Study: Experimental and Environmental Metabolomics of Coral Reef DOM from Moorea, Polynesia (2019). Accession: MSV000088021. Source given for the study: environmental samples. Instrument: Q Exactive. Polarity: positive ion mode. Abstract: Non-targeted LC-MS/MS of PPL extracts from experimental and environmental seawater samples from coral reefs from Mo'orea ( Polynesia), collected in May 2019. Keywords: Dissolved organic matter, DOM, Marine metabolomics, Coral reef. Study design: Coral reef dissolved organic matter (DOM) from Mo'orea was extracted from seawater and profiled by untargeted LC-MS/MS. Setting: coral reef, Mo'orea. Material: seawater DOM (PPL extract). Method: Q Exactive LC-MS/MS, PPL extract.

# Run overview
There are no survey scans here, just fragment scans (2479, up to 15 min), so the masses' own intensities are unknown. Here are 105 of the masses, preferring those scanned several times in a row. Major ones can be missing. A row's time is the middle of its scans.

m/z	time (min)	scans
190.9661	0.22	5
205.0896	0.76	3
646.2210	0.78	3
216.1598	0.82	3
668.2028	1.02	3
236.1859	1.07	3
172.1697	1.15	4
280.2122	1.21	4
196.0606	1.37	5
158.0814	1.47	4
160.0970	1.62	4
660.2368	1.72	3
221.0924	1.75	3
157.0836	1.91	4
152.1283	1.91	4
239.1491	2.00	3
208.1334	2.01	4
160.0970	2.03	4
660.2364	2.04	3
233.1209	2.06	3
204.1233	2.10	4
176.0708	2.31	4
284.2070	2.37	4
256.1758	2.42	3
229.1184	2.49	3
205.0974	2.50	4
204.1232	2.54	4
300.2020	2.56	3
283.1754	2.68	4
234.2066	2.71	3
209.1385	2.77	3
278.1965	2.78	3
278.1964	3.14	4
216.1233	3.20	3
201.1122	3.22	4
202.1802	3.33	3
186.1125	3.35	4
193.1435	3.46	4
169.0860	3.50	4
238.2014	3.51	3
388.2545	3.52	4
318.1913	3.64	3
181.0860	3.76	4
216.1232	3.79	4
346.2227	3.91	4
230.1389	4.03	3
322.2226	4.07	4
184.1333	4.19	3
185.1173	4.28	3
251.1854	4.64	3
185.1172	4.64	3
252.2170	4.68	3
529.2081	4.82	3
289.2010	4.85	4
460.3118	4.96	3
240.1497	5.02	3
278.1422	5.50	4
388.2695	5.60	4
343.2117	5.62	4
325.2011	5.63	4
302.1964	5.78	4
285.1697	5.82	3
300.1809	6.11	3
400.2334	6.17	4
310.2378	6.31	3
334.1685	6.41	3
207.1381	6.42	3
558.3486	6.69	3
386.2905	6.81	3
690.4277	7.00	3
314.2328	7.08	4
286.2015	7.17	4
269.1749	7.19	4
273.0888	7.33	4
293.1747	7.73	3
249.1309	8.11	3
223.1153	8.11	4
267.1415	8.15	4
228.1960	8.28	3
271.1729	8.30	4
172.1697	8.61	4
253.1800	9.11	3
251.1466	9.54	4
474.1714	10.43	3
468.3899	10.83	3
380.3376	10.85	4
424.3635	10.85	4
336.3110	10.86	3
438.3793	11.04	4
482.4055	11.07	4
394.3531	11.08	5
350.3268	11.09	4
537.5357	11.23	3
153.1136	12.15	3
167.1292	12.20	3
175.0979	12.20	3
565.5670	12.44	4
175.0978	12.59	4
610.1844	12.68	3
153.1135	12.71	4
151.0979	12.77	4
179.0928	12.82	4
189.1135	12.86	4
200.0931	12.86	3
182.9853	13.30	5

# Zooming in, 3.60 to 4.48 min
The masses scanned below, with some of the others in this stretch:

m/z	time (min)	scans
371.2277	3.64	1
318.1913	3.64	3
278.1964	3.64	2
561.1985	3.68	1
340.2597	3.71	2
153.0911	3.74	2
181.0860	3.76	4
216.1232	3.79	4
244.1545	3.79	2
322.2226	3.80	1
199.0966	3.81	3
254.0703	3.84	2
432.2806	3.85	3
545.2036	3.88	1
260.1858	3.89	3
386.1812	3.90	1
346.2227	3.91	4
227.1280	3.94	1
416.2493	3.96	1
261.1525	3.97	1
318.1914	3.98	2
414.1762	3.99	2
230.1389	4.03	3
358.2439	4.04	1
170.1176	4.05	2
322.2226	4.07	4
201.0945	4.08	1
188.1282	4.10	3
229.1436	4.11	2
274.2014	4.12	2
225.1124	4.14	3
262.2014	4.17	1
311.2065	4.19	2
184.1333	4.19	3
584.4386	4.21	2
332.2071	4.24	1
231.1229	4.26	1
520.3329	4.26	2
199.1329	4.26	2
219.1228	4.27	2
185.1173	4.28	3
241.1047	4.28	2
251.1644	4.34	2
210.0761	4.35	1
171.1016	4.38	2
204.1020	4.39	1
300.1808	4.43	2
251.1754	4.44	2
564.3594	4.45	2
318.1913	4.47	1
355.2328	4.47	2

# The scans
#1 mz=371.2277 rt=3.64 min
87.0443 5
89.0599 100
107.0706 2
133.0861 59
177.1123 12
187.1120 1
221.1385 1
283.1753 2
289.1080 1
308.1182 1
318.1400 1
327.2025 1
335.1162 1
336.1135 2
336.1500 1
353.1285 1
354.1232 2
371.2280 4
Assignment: Composition C16H35O9+; not identified further. Estimated probability 0.99.
Annotated peaks:
- m/z 87.0443 C4H7O2+
- m/z 89.0599 C4H9O2+
- m/z 133.0861 C6H13O3+
- m/z 177.1123 C8H17O4+ (loss of C8H18O5)
- m/z 371.2280 precursor

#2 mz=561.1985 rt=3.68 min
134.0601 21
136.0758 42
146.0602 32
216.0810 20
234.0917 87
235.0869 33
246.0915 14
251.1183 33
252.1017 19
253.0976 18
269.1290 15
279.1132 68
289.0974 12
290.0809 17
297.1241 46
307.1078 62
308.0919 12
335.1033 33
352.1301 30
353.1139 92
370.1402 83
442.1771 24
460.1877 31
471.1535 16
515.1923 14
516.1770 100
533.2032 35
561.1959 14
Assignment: C29H29N4O8+; most likely C29H28N4O8 as [M+H]+. No structure assigned. Estimated probability 0.99.
Annotated peaks:
- m/z 134.0601 C8H8NO+
- m/z 136.0758 C8H10NO+
- m/z 146.0602 C9H8NO+
- m/z 216.0810 C16H10N+
- m/z 234.0917 C16H12NO+
- m/z 235.0869 C15H11N2O+
- m/z 246.0915 C17H12NO+
- m/z 251.1183 C16H15N2O+
- m/z 252.1017 C16H14NO2+
- m/z 253.0976 C15H13N2O2+
- m/z 269.1290 C16H17N2O2+
- m/z 279.1132 C17H15N2O2+
- m/z 289.0974 C18H13N2O2+
- m/z 290.0809 C18H12NO3+
- m/z 297.1241 C17H17N2O3+
- m/z 307.1078 C18H15N2O3+
- m/z 308.0919 C18H14NO4+
- m/z 335.1033 C19H15N2O4+
- m/z 352.1301 C19H18N3O4+
- m/z 353.1139 C19H17N2O5+
- m/z 370.1402 C19H20N3O5+ (loss of C10H9NO3)
- m/z 442.1771 C26H24N3O4+ (loss of C3H5NO4)
- m/z 460.1877 C26H26N3O5+ (loss of C3H3NO3)
- m/z 515.1923 C28H27N4O6+ (loss of CH2O2)
- m/z 516.1770 C28H26N3O7+ (loss of CH3NO)
- m/z 533.2032 C28H29N4O7+ (loss of CO)
- m/z 561.1959 precursor

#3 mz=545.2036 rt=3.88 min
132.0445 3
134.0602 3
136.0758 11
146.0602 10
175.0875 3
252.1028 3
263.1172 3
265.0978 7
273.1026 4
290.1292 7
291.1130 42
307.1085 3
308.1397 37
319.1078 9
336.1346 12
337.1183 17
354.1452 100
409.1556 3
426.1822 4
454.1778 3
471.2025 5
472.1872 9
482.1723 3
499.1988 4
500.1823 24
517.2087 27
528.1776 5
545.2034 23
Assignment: C29H29N4O7+; most likely C29H28N4O7 as [M+H]+. No structure assigned. Estimated probability 0.99.
Annotated peaks:
- m/z 136.0758 C8H10NO+
- m/z 146.0602 C9H8NO+
- m/z 265.0978 C16H13N2O2+
- m/z 290.1292 C18H16N3O+
- m/z 291.1130 C18H15N2O2+
- m/z 308.1397 C18H18N3O2+
- m/z 319.1078 C19H15N2O3+
- m/z 336.1346 C19H18N3O3+
- m/z 337.1183 C19H17N2O4+
- m/z 354.1452 C19H20N3O4+ (loss of C10H9NO3)
- m/z 471.2025 C27H27N4O4+ (loss of C2H2O3)
- m/z 472.1872 C27H26N3O5+ (loss of C2H3NO2)
- m/z 499.1988 C28H27N4O5+ (loss of CH2O2)
- m/z 500.1823 C28H26N3O6+ (loss of CH3NO)
- m/z 517.2087 C28H29N4O6+ (loss of CO)
- m/z 528.1776 C29H26N3O7+ (loss of NH3)
- m/z 545.2034 precursor

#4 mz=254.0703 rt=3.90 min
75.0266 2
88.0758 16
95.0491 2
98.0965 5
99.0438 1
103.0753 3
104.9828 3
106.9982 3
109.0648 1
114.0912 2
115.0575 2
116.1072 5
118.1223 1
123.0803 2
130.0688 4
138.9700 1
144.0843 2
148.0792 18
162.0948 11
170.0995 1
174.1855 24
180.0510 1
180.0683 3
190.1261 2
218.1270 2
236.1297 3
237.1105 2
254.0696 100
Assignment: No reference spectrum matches. No confident formula. By mass alone: 123.0803 C8H11O+, 118.1223 C6H16NO+, 116.1072 C6H14NO+, 114.0912 C6H12NO+, 109.0648 C7H9O+, 103.0753 C5H11O2+, 99.0438 C5H7O2+, 98.0965 C6H12N+, 95.0491 C6H7O+, 88.0758 C4H10NO+.

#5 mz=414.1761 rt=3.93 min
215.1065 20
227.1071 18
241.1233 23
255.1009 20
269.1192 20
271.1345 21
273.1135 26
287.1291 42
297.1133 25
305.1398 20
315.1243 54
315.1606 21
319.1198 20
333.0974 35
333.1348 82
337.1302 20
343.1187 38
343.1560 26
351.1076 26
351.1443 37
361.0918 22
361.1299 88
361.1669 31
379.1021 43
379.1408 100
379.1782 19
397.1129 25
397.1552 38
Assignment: C19H28NO9+; most likely C19H24O9 as [M+NH4]+. No structure assigned.

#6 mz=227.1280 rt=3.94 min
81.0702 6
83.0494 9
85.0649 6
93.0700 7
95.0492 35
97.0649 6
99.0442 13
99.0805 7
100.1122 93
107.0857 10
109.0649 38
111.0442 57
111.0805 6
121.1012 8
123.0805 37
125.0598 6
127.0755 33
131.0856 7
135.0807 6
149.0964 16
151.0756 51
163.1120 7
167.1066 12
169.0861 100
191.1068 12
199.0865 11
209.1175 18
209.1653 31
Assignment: C12H19O4+; most likely C12H18O4 as [M+H]+. No structure assigned. Estimated probability 0.83.
Annotated peaks:
- m/z 81.0702 C6H9+ (loss of C6H10O4)
- m/z 83.0494 C5H7O+ (loss of C7H12O3)
- m/z 85.0649 C5H9O+ (loss of C7H10O3)
- m/z 93.0700 C7H9+ (loss of C5H10O4)
- m/z 95.0492 C6H7O+ (loss of C6H12O3)
- m/z 97.0649 C6H9O+ (loss of C6H10O3)
- m/z 99.0442 C5H7O2+ (loss of C7H12O2)
- m/z 99.0805 C6H11O+ (loss of C6H8O3)
- m/z 107.0857 C8H11+ (loss of C4H8O4)
- m/z 109.0649 C7H9O+ (loss of C5H10O3)
- m/z 111.0442 C6H7O2+ (loss of C6H12O2)
- m/z 111.0805 C7H11O+ (loss of C5H8O3)
- m/z 123.0805 C8H11O+ (loss of C4H8O3)
- m/z 125.0598 C7H9O2+ (loss of C5H10O2)
- m/z 127.0755 C7H11O2+ (loss of C5H8O2)
- m/z 131.0856 C10H11+
- m/z 135.0807 C9H11O+ (loss of C3H8O3)
- m/z 149.0964 C10H13O+ (loss of C2H6O3)
- m/z 151.0756 C9H11O2+ (loss of C3H8O2)
- m/z 163.1120 C11H15O+ (loss of CH2O2 + H2O)
- m/z 167.1066 C10H15O2+ (loss of C2H4O2)
- m/z 169.0861 C9H13O3+ (loss of C3H6O)
- m/z 191.1068 C12H15O2+ (loss of 2 H2O)
- m/z 209.1175 C12H17O3+ (loss of H2O)

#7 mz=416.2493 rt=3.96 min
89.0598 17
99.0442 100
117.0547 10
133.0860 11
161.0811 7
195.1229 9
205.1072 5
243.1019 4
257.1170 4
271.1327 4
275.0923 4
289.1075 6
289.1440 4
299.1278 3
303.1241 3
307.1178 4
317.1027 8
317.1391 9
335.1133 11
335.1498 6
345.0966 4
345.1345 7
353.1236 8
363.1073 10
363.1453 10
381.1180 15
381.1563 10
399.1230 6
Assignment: C17H38NO10+; most likely C17H34O10 as [M+NH4]+. No structure assigned. Estimated probability 0.92.
Annotated peaks:
- m/z 89.0598 C4H9O2+
- m/z 99.0442 C5H7O2+
- m/z 117.0547 C5H9O3+
- m/z 133.0860 C6H13O3+
- m/z 161.0811 C7H13O4+
- m/z 195.1229 C8H19O5+
- m/z 205.1072 C9H17O5+

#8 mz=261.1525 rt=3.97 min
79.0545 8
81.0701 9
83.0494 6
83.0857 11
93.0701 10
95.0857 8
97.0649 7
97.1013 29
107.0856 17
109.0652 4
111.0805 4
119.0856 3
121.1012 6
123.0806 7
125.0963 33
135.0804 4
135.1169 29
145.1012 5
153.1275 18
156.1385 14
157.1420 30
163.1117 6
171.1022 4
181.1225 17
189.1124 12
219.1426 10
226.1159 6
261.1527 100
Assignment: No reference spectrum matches. No confident formula. Neutral losses: H2O + NH3 to 226.1159, C2H2O to 219.1426. By mass alone: 171.1022 C9H15O3+, 153.1275 C10H17O+, 125.0963 C8H13O+, 111.0805 C7H11O+, 97.1013 C7H13+, 97.0649 C6H9O+, 95.0857 C7H11+, 83.0857 C6H11+, 83.0494 C5H7O+, 81.0701 C6H9+.

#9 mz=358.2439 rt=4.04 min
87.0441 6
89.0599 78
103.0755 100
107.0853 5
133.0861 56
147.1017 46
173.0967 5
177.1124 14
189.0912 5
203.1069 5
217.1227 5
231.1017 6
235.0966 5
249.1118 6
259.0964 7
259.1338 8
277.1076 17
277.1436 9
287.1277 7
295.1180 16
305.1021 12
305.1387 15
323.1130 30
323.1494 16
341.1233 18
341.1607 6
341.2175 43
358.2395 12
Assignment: [M+NH4]+ of C15H32O8; a weak lead is COCCOCCOCCOCCOCCOCCOCCO or something close to it. Estimated probability 0.51.
Structure candidates for C15H32O8 [M+NH4]+, most likely first:
- COCCOCCOCCOCCOCCOCCOCCO (40%)
- none of these (60%)
Annotated peaks:
- m/z 87.0441 C4H7O2+
- m/z 89.0599 C4H9O2+
- m/z 103.0755 C5H11O2+
- m/z 107.0853 C8H11+
- m/z 133.0861 C6H13O3+
- m/z 147.1017 C7H15O3+
- m/z 173.0967 C12H13O+
- m/z 177.1124 C8H17O4+
- m/z 189.0912 C12H13O2+
- m/z 341.2175 C15H33O8+ (loss of NH3)

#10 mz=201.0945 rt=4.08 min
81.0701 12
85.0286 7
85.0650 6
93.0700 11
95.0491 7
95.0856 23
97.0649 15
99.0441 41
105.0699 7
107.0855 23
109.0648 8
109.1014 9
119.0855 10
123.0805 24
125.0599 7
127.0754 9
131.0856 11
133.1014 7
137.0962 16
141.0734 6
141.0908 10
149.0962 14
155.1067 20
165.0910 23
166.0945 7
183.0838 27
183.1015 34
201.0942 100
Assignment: C10H17O2S+; most likely C10H16O2S as [M+H]+. No structure assigned. Estimated probability 0.72.
Annotated peaks:
- m/z 81.0701 C6H9+ (loss of C4H8O2S)
- m/z 85.0286 C4H5O2+ (loss of C6H12S)
- m/z 85.0650 C5H9O+ (loss of C5H8OS)
- m/z 93.0700 C7H9+ (loss of C3H8O2S)
- m/z 95.0491 C6H7O+ (loss of C4H10OS)
- m/z 95.0856 C7H11+ (loss of C3H6O2S)
- m/z 97.0649 C6H9O+ (loss of C4H8OS)
- m/z 99.0441 C5H7O2+ (loss of C5H10S)
- m/z 105.0699 C8H9+
- m/z 107.0855 C8H11+ (loss of C2H6O2S)
- m/z 109.0648 C7H9O+ (loss of C3H8OS)
- m/z 109.1014 C8H13+ (loss of C2H4O2S)
- m/z 119.0855 C9H11+
- m/z 123.0805 C8H11O+ (loss of C2H6OS)
- m/z 125.0599 C7H9O2+ (loss of C3H8S)
- m/z 127.0754 C7H11O2+ (loss of C3H6S)
- m/z 131.0856 C10H11+
- m/z 133.1014 C10H13+
- m/z 137.0962 C9H13O+ (loss of CH4OS)
- m/z 141.0734 C8H13S+ (loss of C2H4O2)
- m/z 141.0908 C8H13O2+ (loss of C2H4S)
- m/z 149.0962 C10H13O+
- m/z 155.1067 C9H15O2+ (loss of CH2S)
- m/z 165.0910 C10H13O2+
- m/z 183.0838 C10H15OS+ (loss of H2O)
- m/z 201.0942 precursor

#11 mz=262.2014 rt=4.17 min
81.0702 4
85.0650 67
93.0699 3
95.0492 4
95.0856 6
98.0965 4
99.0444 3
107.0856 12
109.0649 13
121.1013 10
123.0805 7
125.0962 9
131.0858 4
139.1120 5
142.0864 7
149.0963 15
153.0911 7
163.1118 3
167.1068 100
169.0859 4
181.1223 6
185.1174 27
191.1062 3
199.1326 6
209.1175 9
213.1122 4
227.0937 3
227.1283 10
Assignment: C13H28NO4+; most likely C13H24O4 as [M+NH4]+. No structure assigned. Estimated probability 0.79.
Annotated peaks:
- m/z 85.0650 C5H9O+ (loss of C8H19NO3)
- m/z 95.0856 C7H11+
- m/z 107.0856 C8H11+
- m/z 109.0649 C7H9O+
- m/z 123.0805 C8H11O+
- m/z 125.0962 C8H13O+
- m/z 139.1120 C9H15O+
- m/z 149.0963 C10H13O+
- m/z 167.1068 C10H15O2+
- m/z 181.1223 C11H17O2+
- m/z 185.1174 C10H17O3+
- m/z 199.1326 C11H19O3+

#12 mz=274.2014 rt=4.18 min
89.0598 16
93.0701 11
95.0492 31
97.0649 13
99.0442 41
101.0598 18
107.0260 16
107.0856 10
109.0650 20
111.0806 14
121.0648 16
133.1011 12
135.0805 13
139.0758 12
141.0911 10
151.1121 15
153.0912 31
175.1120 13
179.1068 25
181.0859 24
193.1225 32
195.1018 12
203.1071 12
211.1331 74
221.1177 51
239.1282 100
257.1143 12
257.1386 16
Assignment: Composition C14H28NO4+; not identified further. Estimated probability 0.97.
Annotated peaks:
- m/z 93.0701 C7H9+
- m/z 95.0492 C6H7O+
- m/z 97.0649 C6H9O+ (loss of C8H19NO3)
- m/z 99.0442 C5H7O2+ (loss of C9H21NO2)
- m/z 101.0598 C5H9O2+ (loss of C9H19NO2)
- m/z 107.0856 C8H11+
- m/z 109.0650 C7H9O+
- m/z 111.0806 C7H11O+ (loss of C7H17NO3)
- m/z 121.0648 C8H9O+
- m/z 133.1011 C10H13+
- m/z 135.0805 C9H11O+
- m/z 139.0758 C8H11O2+
- m/z 141.0911 C8H13O2+ (loss of C6H15NO2)
- m/z 175.1120 C12H15O+
- m/z 179.1068 C11H15O2+
- m/z 193.1225 C12H17O2+
- m/z 211.1331 C12H19O3+

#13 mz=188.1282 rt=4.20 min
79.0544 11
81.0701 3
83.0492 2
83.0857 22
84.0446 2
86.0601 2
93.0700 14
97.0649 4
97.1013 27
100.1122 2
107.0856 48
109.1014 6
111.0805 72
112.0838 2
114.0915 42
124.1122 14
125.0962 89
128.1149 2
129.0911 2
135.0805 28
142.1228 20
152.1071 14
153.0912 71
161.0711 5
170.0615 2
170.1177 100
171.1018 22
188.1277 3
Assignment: Tentatively 9-amino-9-oxononanoic acid, NC(=O)CCCCCCCC(=O)O (C9H17NO3, [M+H]+). Estimated probability 0.51.
Structure candidates for C9H17NO3 [M+H]+, most likely first:
- 9-amino-9-oxononanoic acid, NC(=O)CCCCCCCC(=O)O (51%)
- 8-amino-7-oxononanoic acid, CC(N)C(=O)CCCCCC(=O)O (7%)
- 8-amino-2-methyl-8-oxooctanoic acid, CC(CCCCCC(N)=O)C(=O)O (5%)
- none of these (37%)
Annotated peaks:
- m/z 79.0544 C6H7+
- m/z 83.0857 C6H11+ (loss of C3H7NO3)
- m/z 93.0700 C7H9+
- m/z 97.1013 C7H13+ (loss of C2H5NO3)
- m/z 107.0856 C8H11+
- m/z 109.1014 C8H13+ (loss of CH5NO3)
- m/z 111.0805 C7H11O+ (loss of C2H7NO2)
- m/z 114.0915 C6H12NO+ (loss of C3H6O2)
- m/z 124.1122 C8H14N+ (loss of CH2O2 + H2O)
- m/z 125.0962 C8H13O+ (loss of CH5NO2)
- m/z 135.0805 C9H11O+ (loss of 2 H2O + NH3)
- m/z 142.1228 C8H16NO+ (loss of CH2O2)
- m/z 152.1071 C9H14NO+ (loss of 2 H2O)
- m/z 153.0912 C9H13O2+ (loss of H2O + NH3)
- m/z 170.1177 C9H16NO2+ (loss of H2O)
- m/z 171.1018 C9H15O3+ (loss of NH3)
- m/z 188.1277 precursor

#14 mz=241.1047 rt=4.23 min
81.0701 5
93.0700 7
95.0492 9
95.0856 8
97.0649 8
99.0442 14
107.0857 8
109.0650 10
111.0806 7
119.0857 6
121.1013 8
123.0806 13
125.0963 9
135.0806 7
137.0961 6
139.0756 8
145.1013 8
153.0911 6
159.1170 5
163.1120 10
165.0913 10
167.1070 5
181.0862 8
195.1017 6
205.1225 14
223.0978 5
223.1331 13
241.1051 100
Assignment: C10H18NaO5+; most likely C10H18O5 as [M+Na]+. No structure assigned. This ion alone may not settle the call. Estimated probability 0.93.
Annotated peaks:
- m/z 81.0701 C6H9+ (loss of C4H9NaO5)
- m/z 93.0700 C7H9+
- m/z 95.0492 C6H7O+
- m/z 95.0856 C7H11+ (loss of C3H7NaO5)
- m/z 97.0649 C6H9O+ (loss of C4H9NaO4)
- m/z 99.0442 C5H7O2+ (loss of C5H11NaO3)
- m/z 107.0857 C8H11+
- m/z 109.0650 C7H9O+
- m/z 111.0806 C7H11O+ (loss of C3H7NaO4)
- m/z 119.0857 C9H11+
- m/z 123.0806 C8H11O+
- m/z 125.0963 C8H13O+ (loss of C2H5NaO4)
- m/z 135.0806 C9H11O+
- m/z 137.0961 C9H13O+
- m/z 139.0756 C8H11O2+
- m/z 153.0911 C9H13O2+
- m/z 165.0913 C10H13O2+
- m/z 167.1070 C10H15O2+
- m/z 181.0862 C10H13O3+
- m/z 241.1051 precursor

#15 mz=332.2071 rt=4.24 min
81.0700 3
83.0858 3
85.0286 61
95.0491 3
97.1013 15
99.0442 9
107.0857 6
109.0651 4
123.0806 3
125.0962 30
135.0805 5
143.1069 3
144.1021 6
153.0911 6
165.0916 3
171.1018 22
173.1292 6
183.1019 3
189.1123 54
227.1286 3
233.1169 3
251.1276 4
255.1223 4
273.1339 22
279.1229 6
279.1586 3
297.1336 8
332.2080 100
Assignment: Fragments are those of a acylcarnitine. Mass fits CAR 9:1;O2, C16H29NO6, as [M+H]+.
Annotated peaks:
- m/z 81.0700 C6H9+
- m/z 83.0858 C6H11+
- m/z 85.0286 C4H5O2+
- m/z 95.0491 C6H7O+
- m/z 97.1013 C7H13+
- m/z 99.0442 C5H7O2+
- m/z 107.0857 C8H11+
- m/z 109.0651 C7H9O+
- m/z 123.0806 C8H11O+
- m/z 125.0962 C8H13O+
- m/z 135.0805 C9H11O+
- m/z 143.1069 C8H15O2+ (loss of C8H15NO4)
- m/z 144.1021 C7H14NO2+ (loss of C9H16O4)
- m/z 153.0911 C9H13O2+ (loss of C7H17NO4)
- m/z 165.0916 C10H13O2+
- m/z 171.1018 C9H15O3+ (loss of C7H15NO3)
- m/z 183.1019 C10H15O3+ (loss of C6H15NO3)
- m/z 189.1123 C9H17O4+ (loss of C7H13NO2)
- m/z 227.1286 C12H19O4+ (loss of C4H11NO2)
- m/z 233.1169 C14H17O3+
- m/z 251.1276 C14H19O4+
- m/z 255.1223 C13H19O5+
- m/z 273.1339 C13H21O6+ (loss of C3H9N)
- m/z 279.1586 C16H23O4+ (loss of 2 H2O + NH3)
- m/z 332.2080 precursor

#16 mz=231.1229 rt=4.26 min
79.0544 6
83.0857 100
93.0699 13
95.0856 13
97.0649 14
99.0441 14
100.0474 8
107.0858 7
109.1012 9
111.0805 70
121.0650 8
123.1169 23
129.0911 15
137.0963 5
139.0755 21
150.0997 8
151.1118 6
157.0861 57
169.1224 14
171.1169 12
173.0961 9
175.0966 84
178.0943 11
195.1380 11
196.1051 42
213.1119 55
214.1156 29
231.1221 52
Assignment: Tentatively the lipid MG 8:1;O2 (C11H20O6, [M+H-H2O]+). Estimated probability 0.70.
Annotated peaks:
- m/z 79.0544 C6H7+ (loss of C5H12O5)
- m/z 83.0857 C6H11+ (loss of C5H8O5)
- m/z 93.0699 C7H9+ (loss of C4H10O5)
- m/z 95.0856 C7H11+ (loss of C4H8O5)
- m/z 97.0649 C6H9O+ (loss of C5H10O4)
- m/z 99.0441 C5H7O2+ (loss of C6H12O3)
- m/z 107.0858 C8H11+ (loss of C3H8O5)
- m/z 109.1012 C8H13+ (loss of C3H6O5)
- m/z 111.0805 C7H11O+ (loss of C4H8O4)
- m/z 121.0650 C8H9O+
- m/z 123.1169 C9H15+ (loss of C2H4O5)
- m/z 129.0911 C7H13O2+ (loss of C4H6O3)
- m/z 137.0963 C9H13O+ (loss of C2H6O4)
- m/z 139.0755 C8H11O2+ (loss of C3H8O3)
- m/z 151.1118 C10H15O+ (loss of CH4O4)
- m/z 157.0861 C8H13O3+ (loss of C3H6O2)
- m/z 169.1224 C10H17O2+ (loss of CH2O3)
- m/z 175.0966 C8H15O4+ (loss of C3H4O)
- m/z 213.1119 C11H17O4+ (loss of H2O)
- m/z 231.1221 precursor

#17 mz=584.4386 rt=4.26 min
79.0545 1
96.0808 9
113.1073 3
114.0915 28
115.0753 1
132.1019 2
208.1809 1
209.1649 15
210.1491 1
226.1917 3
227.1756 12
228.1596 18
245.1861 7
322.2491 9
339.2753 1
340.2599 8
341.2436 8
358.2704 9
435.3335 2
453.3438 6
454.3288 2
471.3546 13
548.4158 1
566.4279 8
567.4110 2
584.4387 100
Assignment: Likely NCCCCCC(=O)NCCCCCC(=O)NCCCCCC(=O)NCCCCCC(=O)NCCCCCC(=O)O (C30H57N5O6, [M+H]+). Estimated probability 0.80.
Structure candidates for C30H57N5O6 [M+H]+, most likely first:
- NCCCCCC(=O)NCCCCCC(=O)NCCCCCC(=O)NCCCCCC(=O)NCCCCCC(=O)O (80%)
- none of these (20%)
Annotated peaks:
- m/z 96.0808 C6H10N+
- m/z 113.1073 C6H13N2+
- m/z 114.0915 C6H12NO+
- m/z 132.1019 C6H14NO2+
- m/z 209.1649 C12H21N2O+
- m/z 226.1917 C12H24N3O+
- m/z 227.1756 C12H23N2O2+
- m/z 228.1596 C12H22NO3+
- m/z 245.1861 C12H25N2O3+
- m/z 322.2491 C18H32N3O2+
- m/z 340.2599 C18H34N3O3+
- m/z 341.2436 C18H33N2O4+
- m/z 358.2704 C18H36N3O4+
- m/z 435.3335 C24H43N4O3+ (loss of C6H15NO3)
- m/z 453.3438 C24H45N4O4+ (loss of C6H13NO2)
- m/z 454.3288 C24H44N3O5+ (loss of C6H14N2O)
- m/z 471.3546 C24H47N4O5+ (loss of C6H11NO)
- m/z 566.4279 C30H56N5O5+ (loss of H2O)
- m/z 567.4110 C30H55N4O6+ (loss of NH3)
- m/z 584.4387 precursor

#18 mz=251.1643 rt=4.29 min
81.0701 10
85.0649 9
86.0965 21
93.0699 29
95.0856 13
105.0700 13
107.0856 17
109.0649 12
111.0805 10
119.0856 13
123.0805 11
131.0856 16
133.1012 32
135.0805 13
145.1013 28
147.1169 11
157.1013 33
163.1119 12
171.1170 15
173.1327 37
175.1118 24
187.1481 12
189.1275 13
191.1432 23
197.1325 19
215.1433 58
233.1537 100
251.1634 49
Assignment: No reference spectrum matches. No confident formula. Neutral losses: H2O to 233.1537, 2 H2O to 215.1433, 3 H2O to 197.1325, C2H4O2 to 191.1432. By mass alone: 173.1327 C13H17+, 163.1119 C11H15O+, 147.1169 C11H15+, 145.1013 C11H13+, 135.0805 C9H11O+, 133.1012 C10H13+, 131.0856 C10H11+, 123.0805 C8H11O+, 119.0856 C9H11+, 111.0805 C7H11O+, 109.0649 C7H9O+, 107.0856 C8H11+, 105.0700 C8H9+, 95.0856 C7H11+, 93.0699 C7H9+, 86.0965 C5H12N+, 85.0649 C5H9O+, 81.0701 C6H9+. Often a marker: 86.0965 (leucine or isoleucine immonium); isomers are possible.

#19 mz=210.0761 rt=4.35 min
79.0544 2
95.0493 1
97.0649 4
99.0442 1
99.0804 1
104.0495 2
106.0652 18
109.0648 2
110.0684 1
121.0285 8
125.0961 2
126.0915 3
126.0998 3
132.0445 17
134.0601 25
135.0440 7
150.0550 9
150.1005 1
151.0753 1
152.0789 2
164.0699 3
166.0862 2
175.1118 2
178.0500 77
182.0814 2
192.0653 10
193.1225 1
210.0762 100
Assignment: C10H12NO4+; most likely C10H11NO4 as [M+H]+. No structure assigned. Estimated probability 0.84.
Annotated peaks:
- m/z 97.0649 C6H9O+ (loss of C4H3NO3)
- m/z 106.0652 C7H8N+ (loss of C3H4O4)
- m/z 121.0285 C7H5O2+ (loss of C3H7NO2)
- m/z 126.0915 C7H12NO+ (loss of C3O3)
- m/z 132.0445 C8H6NO+ (loss of C2H6O3)
- m/z 134.0601 C8H8NO+ (loss of C2H4O3)
- m/z 135.0440 C8H7O2+ (loss of C2H5NO2)
- m/z 150.0550 C8H8NO2+ (loss of C2H4O2)
- m/z 178.0500 C9H8NO3+ (loss of CH4O)
- m/z 192.0653 C10H10NO3+ (loss of H2O)
- m/z 210.0762 precursor

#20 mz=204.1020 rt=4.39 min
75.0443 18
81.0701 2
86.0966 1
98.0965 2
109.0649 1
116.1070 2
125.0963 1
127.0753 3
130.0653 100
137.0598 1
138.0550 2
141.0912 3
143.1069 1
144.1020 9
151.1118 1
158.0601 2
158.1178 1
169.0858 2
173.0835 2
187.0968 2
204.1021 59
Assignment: Composition C12H14NO2+; not identified further. Estimated probability 0.99.
Annotated peaks:
- m/z 75.0443 C3H7O2+ (loss of C9H7N)
- m/z 130.0653 C9H8N+ (loss of C3H6O2)
- m/z 204.1021 precursor

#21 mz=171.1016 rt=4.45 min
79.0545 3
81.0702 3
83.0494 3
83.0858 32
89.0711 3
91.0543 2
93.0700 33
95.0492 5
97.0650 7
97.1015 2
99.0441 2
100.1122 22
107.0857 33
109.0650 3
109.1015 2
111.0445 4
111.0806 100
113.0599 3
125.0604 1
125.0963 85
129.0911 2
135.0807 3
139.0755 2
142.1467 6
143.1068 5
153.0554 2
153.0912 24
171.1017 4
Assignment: C9H15O3+; most likely C9H14O3 as [M+H]+. No structure assigned. Estimated probability 0.90.
Annotated peaks:
- m/z 83.0858 C6H11+ (loss of C3H4O3)
- m/z 93.0700 C7H9+ (loss of C2H6O3)
- m/z 95.0492 C6H7O+ (loss of C3H8O2)
- m/z 97.0650 C6H9O+ (loss of C3H6O2)
- m/z 107.0857 C8H11+ (loss of CH2O2 + H2O)
- m/z 111.0445 C6H7O2+ (loss of C3H8O)
- m/z 111.0806 C7H11O+ (loss of C2H4O2)
- m/z 125.0963 C8H13O+ (loss of CH2O2)
- m/z 143.1068 C8H15O2+ (loss of CO)
- m/z 153.0912 C9H13O2+ (loss of H2O)
- m/z 171.1017 precursor

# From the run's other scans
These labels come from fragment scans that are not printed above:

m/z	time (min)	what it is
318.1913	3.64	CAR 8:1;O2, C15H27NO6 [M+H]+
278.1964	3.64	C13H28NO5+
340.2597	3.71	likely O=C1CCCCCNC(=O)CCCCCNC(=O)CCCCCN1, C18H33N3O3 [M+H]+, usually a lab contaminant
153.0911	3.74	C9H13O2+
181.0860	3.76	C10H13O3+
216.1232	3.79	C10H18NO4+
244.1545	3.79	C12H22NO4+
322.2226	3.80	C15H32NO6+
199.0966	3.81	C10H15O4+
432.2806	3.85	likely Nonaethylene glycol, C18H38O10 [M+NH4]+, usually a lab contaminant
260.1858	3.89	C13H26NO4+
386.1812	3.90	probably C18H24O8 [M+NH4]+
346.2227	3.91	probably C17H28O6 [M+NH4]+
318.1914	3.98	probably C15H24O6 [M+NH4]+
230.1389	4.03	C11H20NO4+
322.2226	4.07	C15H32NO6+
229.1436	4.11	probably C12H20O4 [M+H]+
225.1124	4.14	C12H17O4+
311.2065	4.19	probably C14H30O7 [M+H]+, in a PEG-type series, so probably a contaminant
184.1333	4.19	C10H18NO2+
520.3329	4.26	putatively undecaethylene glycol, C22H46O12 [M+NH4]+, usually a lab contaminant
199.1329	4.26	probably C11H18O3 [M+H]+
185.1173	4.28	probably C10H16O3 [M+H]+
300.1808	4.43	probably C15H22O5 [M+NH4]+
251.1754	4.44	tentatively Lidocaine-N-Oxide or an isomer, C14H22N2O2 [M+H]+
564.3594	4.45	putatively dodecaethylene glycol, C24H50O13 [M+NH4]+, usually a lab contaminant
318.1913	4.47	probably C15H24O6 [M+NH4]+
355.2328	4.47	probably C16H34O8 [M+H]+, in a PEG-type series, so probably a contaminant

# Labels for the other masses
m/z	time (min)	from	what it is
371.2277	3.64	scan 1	C16H35O9+
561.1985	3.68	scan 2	probably C29H28N4O8 [M+H]+
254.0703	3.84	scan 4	unassigned
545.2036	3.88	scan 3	probably C29H28N4O7 [M+H]+
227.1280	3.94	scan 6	probably C12H18O4 [M+H]+
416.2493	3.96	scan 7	probably C17H34O10 [M+NH4]+
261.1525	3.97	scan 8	unassigned
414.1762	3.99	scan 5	probably C19H24O9 [M+NH4]+
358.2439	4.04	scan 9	tentatively COCCOCCOCCOCCOCCOCCOCCO or an isomer, C15H32O8 [M+NH4]+, usually a lab contaminant
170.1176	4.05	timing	probably [M+H-H2O]+ of the molecule that gives 188.1282 (tentatively 9-amino-9-oxononanoic acid)
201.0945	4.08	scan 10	probably C10H16O2S [M+H]+
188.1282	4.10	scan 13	tentatively 9-amino-9-oxononanoic acid, C9H17NO3 [M+H]+
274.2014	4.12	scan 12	C14H28NO4+
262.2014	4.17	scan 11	probably C13H24O4 [M+NH4]+
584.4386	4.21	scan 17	likely NCCCCCC(=O)NCCCCCC(=O)NCCCCCC(=O)NCCCCCC(=O)NCCCCCC(=O)O, C30H57N5O6 [M+H]+, usually a lab contaminant
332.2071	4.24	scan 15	CAR 9:1;O2, C16H29NO6 [M+H]+
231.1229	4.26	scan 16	tentatively MG 8:1;O2, C11H20O6 [M+H-H2O]+
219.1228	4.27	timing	probably [M+H]+ of the molecule that gives 241.1047 (C10H18O5)
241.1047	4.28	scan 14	probably C10H18O5 [M+Na]+
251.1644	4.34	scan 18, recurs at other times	unassigned (perhaps background, or a peak's tail)
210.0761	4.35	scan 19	probably C10H11NO4 [M+H]+
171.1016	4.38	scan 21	probably C9H14O3 [M+H]+
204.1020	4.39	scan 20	C12H14NO2+

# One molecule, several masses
- At 4.10 min, 2 masses probably come from one molecule, tentatively 9-amino-9-oxononanoic acid (C9H17NO3): 188.1282 [M+H]+ and 170.1176 [M+H-H2O]+.
- At 4.28 min, 2 masses probably come from one molecule, C10H18O5: 241.1047 [M+Na]+ and 219.1228 [M+H]+.